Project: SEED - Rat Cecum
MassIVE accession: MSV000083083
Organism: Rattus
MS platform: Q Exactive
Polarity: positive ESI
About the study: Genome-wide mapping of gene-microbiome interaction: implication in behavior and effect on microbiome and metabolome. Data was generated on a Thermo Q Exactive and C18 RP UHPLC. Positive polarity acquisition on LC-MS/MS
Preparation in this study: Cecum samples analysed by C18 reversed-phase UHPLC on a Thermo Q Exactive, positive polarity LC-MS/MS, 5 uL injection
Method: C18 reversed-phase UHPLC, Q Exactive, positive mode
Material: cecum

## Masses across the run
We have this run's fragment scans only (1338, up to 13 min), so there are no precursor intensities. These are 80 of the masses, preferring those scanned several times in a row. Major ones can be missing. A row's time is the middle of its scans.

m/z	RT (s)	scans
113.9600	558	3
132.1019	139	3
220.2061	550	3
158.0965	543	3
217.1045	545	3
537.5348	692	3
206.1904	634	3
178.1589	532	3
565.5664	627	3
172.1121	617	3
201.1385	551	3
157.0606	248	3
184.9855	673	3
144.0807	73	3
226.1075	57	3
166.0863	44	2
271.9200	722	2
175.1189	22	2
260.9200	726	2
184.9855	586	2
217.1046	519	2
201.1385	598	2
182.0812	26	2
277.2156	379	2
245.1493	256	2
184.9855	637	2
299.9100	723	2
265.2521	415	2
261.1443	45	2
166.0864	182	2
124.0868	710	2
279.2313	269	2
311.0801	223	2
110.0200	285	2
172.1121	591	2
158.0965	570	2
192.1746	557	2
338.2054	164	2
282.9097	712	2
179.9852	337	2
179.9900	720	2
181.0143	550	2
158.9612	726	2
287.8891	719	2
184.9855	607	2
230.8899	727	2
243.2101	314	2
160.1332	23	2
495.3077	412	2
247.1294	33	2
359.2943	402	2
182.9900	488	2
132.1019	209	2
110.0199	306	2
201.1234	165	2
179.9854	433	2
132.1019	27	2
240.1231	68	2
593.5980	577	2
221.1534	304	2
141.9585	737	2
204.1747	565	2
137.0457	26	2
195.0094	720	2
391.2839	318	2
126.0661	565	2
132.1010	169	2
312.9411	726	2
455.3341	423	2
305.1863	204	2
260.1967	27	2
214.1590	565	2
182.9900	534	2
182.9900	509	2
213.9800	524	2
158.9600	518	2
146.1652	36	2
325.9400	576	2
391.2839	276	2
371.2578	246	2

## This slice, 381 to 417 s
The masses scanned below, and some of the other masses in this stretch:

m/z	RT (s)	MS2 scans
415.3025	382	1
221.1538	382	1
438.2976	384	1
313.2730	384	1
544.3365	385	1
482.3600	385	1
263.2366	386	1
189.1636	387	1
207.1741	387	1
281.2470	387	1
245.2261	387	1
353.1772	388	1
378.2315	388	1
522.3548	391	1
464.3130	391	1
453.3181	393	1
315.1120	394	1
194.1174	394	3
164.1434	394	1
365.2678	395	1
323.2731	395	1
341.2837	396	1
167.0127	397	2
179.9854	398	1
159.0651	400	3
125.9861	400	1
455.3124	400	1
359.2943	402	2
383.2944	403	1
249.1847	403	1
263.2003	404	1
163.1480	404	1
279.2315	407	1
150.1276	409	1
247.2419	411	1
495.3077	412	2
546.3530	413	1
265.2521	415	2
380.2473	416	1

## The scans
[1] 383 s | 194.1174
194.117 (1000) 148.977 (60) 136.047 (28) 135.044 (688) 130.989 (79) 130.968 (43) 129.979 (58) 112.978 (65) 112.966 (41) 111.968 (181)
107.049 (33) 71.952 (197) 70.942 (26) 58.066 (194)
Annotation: Likely formula C11H16NO2 ([M]+, ion C11H16NO2+). (p = 0.81).
Peak assignments: 194.117 C11H16NO2+ precursor | 135.044 C8H7O2+ | 107.049 C7H7O+ | 58.066 C3H8N+
Chance of each structure for C11H16NO2 [M]+: 48% (4-carboxyphenyl)methyl-trimethylazanium, C[N+](C)(C)Cc1ccc(C(=O)O)cc1 | 3% (3-carboxyphenyl)methyl-trimethylazanium, C[N+](C)(C)Cc1cccc(C(=O)O)c1 | 49% other

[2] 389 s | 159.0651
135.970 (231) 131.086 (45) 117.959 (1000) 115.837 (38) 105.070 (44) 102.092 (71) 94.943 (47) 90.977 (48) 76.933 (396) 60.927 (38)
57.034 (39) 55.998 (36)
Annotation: Likely inorganic or metal-containing ion. (p = 0.80)

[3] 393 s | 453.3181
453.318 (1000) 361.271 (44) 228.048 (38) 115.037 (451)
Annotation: Likely formula C24H46O6 ([M+Na]+, ion C24H46NaO6+). (p = 0.71).
Peak assignments: 453.318 C24H46NaO6+ precursor | 361.271 C21H38NaO3+ | 115.037 C3H8NaO3+

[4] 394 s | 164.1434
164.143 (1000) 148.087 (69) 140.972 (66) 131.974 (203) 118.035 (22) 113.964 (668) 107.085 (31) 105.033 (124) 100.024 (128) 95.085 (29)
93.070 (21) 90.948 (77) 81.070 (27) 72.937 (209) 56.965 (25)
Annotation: Likely inorganic or metal-containing ion. A better scan would help confirm this. (p = 0.78)

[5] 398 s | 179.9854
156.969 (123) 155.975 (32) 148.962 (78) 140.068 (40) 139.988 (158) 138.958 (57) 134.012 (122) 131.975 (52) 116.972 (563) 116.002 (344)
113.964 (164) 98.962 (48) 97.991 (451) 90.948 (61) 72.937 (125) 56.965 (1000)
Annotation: Likely inorganic or metal-containing ion. (p = 0.80)

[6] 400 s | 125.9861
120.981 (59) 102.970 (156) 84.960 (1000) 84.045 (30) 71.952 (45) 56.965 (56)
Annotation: Probably not a sample metabolite as such: calcium adduct ion, CaC3H4NO2+. (p = 0.65)

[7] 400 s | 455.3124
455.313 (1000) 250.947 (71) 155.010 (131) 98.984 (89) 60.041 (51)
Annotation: Best ion formula, uncertain: C27H44NaO4+. (p = 0.51).
Chance of each structure for C27H44O4 [M+Na]+: 26% Calcitetrol, C=C1C(=CC=C2CCCC3(C)C2CCC3C(C)CCC(O)C(C)(C)O)CC(O)CC1O | 74% other

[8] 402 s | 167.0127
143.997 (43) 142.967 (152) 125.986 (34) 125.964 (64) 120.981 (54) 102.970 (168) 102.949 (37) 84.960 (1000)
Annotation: Likely inorganic or metal-containing ion. (p = 0.80)

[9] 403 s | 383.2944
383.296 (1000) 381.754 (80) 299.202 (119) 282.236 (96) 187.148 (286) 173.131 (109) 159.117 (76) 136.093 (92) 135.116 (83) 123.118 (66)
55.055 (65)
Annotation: Best ion formula, uncertain: C26H39O2+. (p = 0.74).
Peak assignments: 383.296 C26H39O2+ precursor | 187.148 C14H19+ | 173.131 C13H17+ | 159.117 C12H15+ | 123.118 C9H15+ | 55.055 C4H7+
Chance of each structure for C26H38O2 [M+H]+: 11% CC(C=CC1=C(C)CCCC1(C)C)=CC=CC(C)=CCOC(=O)C1CCCC1 | 8% CCCC1(C2=CCC3C(=CC=C4CCCC(OC(C)=O)C4)CCCC23C)CC1 | 7% COC(=O)C=CC(C)C1=CCC2C3CCC4CC(C)CCC4(C)C3=CCC12C | 6% C=C1CCC(C(C)CCC=C(C)C(=O)OC)C2C1CCC1=CCCC(=C)C2C1 | 68% other

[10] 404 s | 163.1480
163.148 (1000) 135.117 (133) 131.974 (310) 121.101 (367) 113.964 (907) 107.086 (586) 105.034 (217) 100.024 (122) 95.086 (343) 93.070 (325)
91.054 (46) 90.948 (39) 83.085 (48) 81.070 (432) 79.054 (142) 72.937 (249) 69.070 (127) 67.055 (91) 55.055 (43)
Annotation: The ion is C12H19+. (p = 0.99).
Peak assignments: 163.148 C12H19+ precursor | 135.117 C10H15+ | 121.101 C9H13+ | 107.086 C8H11+ | 95.086 C7H11+ | 93.070 C7H9+ | 91.054 C7H7+ | 83.085 C6H11+ | 81.070 C6H9+ | 79.054 C6H7+ | 69.070 C5H9+ | 67.055 C5H7+ | 55.055 C4H7+

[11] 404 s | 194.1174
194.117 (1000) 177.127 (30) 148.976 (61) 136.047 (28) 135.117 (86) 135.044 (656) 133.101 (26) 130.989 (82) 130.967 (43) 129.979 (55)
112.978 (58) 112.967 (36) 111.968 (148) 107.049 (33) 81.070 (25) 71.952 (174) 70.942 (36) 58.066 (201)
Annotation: Likely formula C11H16NO2 ([M]+, ion C11H16NO2+). (p = 0.80).
Peak assignments: 194.117 C11H16NO2+ precursor | 135.117 C10H15+ | 135.044 C8H7O2+ | 133.101 C10H13+ | 107.049 C7H7O+ | 58.066 C3H8N+
Chance of each structure for C11H16NO2 [M]+: 48% (4-carboxyphenyl)methyl-trimethylazanium, C[N+](C)(C)Cc1ccc(C(=O)O)cc1 | 3% (3-carboxyphenyl)methyl-trimethylazanium, C[N+](C)(C)Cc1cccc(C(=O)O)c1 | 49% other

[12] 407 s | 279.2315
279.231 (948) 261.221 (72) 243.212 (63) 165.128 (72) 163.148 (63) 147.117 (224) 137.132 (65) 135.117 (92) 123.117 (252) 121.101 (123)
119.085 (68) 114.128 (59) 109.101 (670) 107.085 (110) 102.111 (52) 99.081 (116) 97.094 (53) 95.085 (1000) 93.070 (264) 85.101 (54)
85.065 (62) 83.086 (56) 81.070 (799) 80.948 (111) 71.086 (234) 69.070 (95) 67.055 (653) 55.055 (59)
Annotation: The ion is C18H31O2+. (p = 1.00). Likely class: Fatty Acyls. Possibly formed in the source.
Peak assignments: 279.231 C18H31O2+ precursor | 261.221 C18H29O+ | 243.212 C18H27+ | 165.128 C11H17O+ | 163.148 C12H19+ | 147.117 C11H15+ | 137.132 C10H17+ | 135.117 C10H15+ | 123.117 C9H15+ | 121.101 C9H13+ | 119.085 C9H11+ | 109.101 C8H13+ | 107.085 C8H11+ | 99.081 C6H11O+ | 95.085 C7H11+ | 93.070 C7H9+ | 85.101 C6H13+ | 85.065 C5H9O+ | 83.086 C6H11+ | 81.070 C6H9+ | 71.086 C5H11+ | 69.070 C5H9+ | 67.055 C5H7+ | 55.055 C4H7+

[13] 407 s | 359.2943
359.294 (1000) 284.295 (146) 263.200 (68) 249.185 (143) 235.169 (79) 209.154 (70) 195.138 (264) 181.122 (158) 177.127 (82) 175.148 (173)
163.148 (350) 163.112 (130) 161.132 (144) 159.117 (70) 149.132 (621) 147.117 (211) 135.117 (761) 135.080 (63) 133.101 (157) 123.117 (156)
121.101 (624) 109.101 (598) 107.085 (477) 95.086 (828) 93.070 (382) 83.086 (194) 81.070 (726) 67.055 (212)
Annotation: C24H40O3, seen as [M+H-H2O]+. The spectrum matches Lithocholic acid, CC(CCC(=O)O)C1CCC2C3CCC4CC(O)CCC4(C)C3CCC12C (MSI level 2).
Peak assignments: 359.294 C24H39O2+ precursor | 263.200 C17H27O2+ | 249.185 C16H25O2+ | 235.169 C15H23O2+ | 209.154 C13H21O2+ | 195.138 C12H19O2+ | 181.122 C11H17O2+ | 177.127 C12H17O+ | 175.148 C13H19+ | 163.148 C12H19+ | 163.112 C11H15O+ | 161.132 C12H17+ | 159.117 C12H15+ | 149.132 C11H17+ | 147.117 C11H15+ | 135.117 C10H15+ | 135.080 C9H11O+ | 133.101 C10H13+ | 123.117 C9H15+ | 121.101 C9H13+ | 109.101 C8H13+ | 107.085 C8H11+ | 95.086 C7H11+ | 93.070 C7H9+ | 83.086 C6H11+ | 81.070 C6H9+ | 67.055 C5H7+

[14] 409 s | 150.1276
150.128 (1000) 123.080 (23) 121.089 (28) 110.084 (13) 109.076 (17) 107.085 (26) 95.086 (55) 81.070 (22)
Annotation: The ion is C10H16N+. (p = 0.96).
Peak assignments: 150.128 C10H16N+ precursor | 121.089 C8H11N+• | 107.085 C8H11+ | 95.086 C7H11+ | 81.070 C6H9+

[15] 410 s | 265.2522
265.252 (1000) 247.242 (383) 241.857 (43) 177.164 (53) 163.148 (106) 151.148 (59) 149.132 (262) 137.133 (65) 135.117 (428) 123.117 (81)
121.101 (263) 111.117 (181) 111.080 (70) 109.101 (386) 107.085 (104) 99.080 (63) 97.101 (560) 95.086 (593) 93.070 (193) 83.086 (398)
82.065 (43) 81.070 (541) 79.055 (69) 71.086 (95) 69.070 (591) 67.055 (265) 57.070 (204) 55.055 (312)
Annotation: Lipid FA 18:1 (C18H34O2, [M+H-H2O]+), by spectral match. (fatty acid).
Peak assignments: 265.252 C18H33O+ precursor | 247.242 C18H31+ | 177.164 C13H21+ | 163.148 C12H19+ | 151.148 C11H19+ | 149.132 C11H17+ | 137.133 C10H17+ | 135.117 C10H15+ | 123.117 C9H15+ | 121.101 C9H13+ | 111.117 C8H15+ | 111.080 C7H11O+ | 109.101 C8H13+ | 107.085 C8H11+ | 99.080 C6H11O+ | 97.101 C7H13+ | 95.086 C7H11+ | 93.070 C7H9+ | 83.086 C6H11+ | 81.070 C6H9+ | 79.055 C6H7+ | 71.086 C5H11+ | 69.070 C5H9+ | 67.055 C5H7+ | 57.070 C4H9+ | 55.055 C4H7+

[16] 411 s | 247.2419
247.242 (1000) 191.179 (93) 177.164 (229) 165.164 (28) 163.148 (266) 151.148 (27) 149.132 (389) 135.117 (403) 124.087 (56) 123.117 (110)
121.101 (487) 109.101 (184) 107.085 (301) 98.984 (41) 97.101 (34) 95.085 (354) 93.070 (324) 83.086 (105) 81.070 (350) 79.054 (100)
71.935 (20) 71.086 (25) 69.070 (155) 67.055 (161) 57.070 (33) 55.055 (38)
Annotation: Appears at about the same time as scan 15, and the two masses fit one molecule, C18H34O2, as [M+H-H2O]+ there and [M+H-2H2O]+ here. That would make the ion C18H31+.
Peak assignments: 247.242 C18H31+ precursor | 191.179 C14H23+ | 177.164 C13H21+ | 165.164 C12H21+ | 163.148 C12H19+ | 151.148 C11H19+ | 149.132 C11H17+ | 135.117 C10H15+ | 123.117 C9H15+ | 121.101 C9H13+ | 109.101 C8H13+ | 107.085 C8H11+ | 97.101 C7H13+ | 95.085 C7H11+ | 93.070 C7H9+ | 83.086 C6H11+ | 81.070 C6H9+ | 79.054 C6H7+ | 71.086 C5H11+ | 69.070 C5H9+ | 67.055 C5H7+ | 57.070 C4H9+ | 55.055 C4H7+

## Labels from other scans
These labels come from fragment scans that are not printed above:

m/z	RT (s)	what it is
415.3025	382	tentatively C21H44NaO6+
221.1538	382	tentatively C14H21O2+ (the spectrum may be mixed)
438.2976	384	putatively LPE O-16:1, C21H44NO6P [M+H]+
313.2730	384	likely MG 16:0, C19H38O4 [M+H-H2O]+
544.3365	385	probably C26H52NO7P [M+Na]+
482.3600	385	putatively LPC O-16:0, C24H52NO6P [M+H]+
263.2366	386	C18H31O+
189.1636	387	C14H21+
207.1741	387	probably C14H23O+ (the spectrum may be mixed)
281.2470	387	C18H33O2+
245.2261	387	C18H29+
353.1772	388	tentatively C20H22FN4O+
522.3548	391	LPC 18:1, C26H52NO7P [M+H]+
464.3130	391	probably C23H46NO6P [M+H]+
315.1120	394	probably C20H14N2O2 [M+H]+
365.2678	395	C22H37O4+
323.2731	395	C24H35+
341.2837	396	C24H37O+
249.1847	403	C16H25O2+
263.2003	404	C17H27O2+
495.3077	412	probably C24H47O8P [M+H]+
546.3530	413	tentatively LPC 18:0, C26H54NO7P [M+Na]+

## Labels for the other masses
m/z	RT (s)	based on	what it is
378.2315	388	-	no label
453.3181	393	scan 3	probably C24H46O6 [M+Na]+
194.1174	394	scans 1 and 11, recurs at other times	probably C11H16NO2 [M]+ (perhaps background, or a peak's tail)
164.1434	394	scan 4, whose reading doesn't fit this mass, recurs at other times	no label (perhaps background, or a peak's tail)
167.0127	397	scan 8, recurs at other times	probably an inorganic or metal-containing ion (perhaps background, or a peak's tail)
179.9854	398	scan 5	probably an inorganic or metal-containing ion
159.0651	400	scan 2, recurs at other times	probably an inorganic or metal-containing ion (perhaps background, or a peak's tail)
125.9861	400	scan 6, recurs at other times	probably a calcium adduct ion (perhaps background, or a peak's tail)
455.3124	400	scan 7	tentatively C27H44NaO4+
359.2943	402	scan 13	putatively Lithocholic acid, C24H40O3 [M+H-H2O]+
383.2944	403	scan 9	tentatively C26H39O2+
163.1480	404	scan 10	C12H19+
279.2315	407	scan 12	C18H31O2+
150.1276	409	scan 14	C10H16N+
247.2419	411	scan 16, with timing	probably [M+H-2H2O]+ of the molecule that gives 265.2521 (putatively FA 18:1)
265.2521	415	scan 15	putatively FA 18:1, C18H34O2 [M+H-H2O]+
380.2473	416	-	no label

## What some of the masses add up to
- At 415 s, 2 masses probably come from one molecule, putatively FA 18:1 (C18H34O2): 265.2521 [M+H-H2O]+ and 247.2419 [M+H-2H2O]+.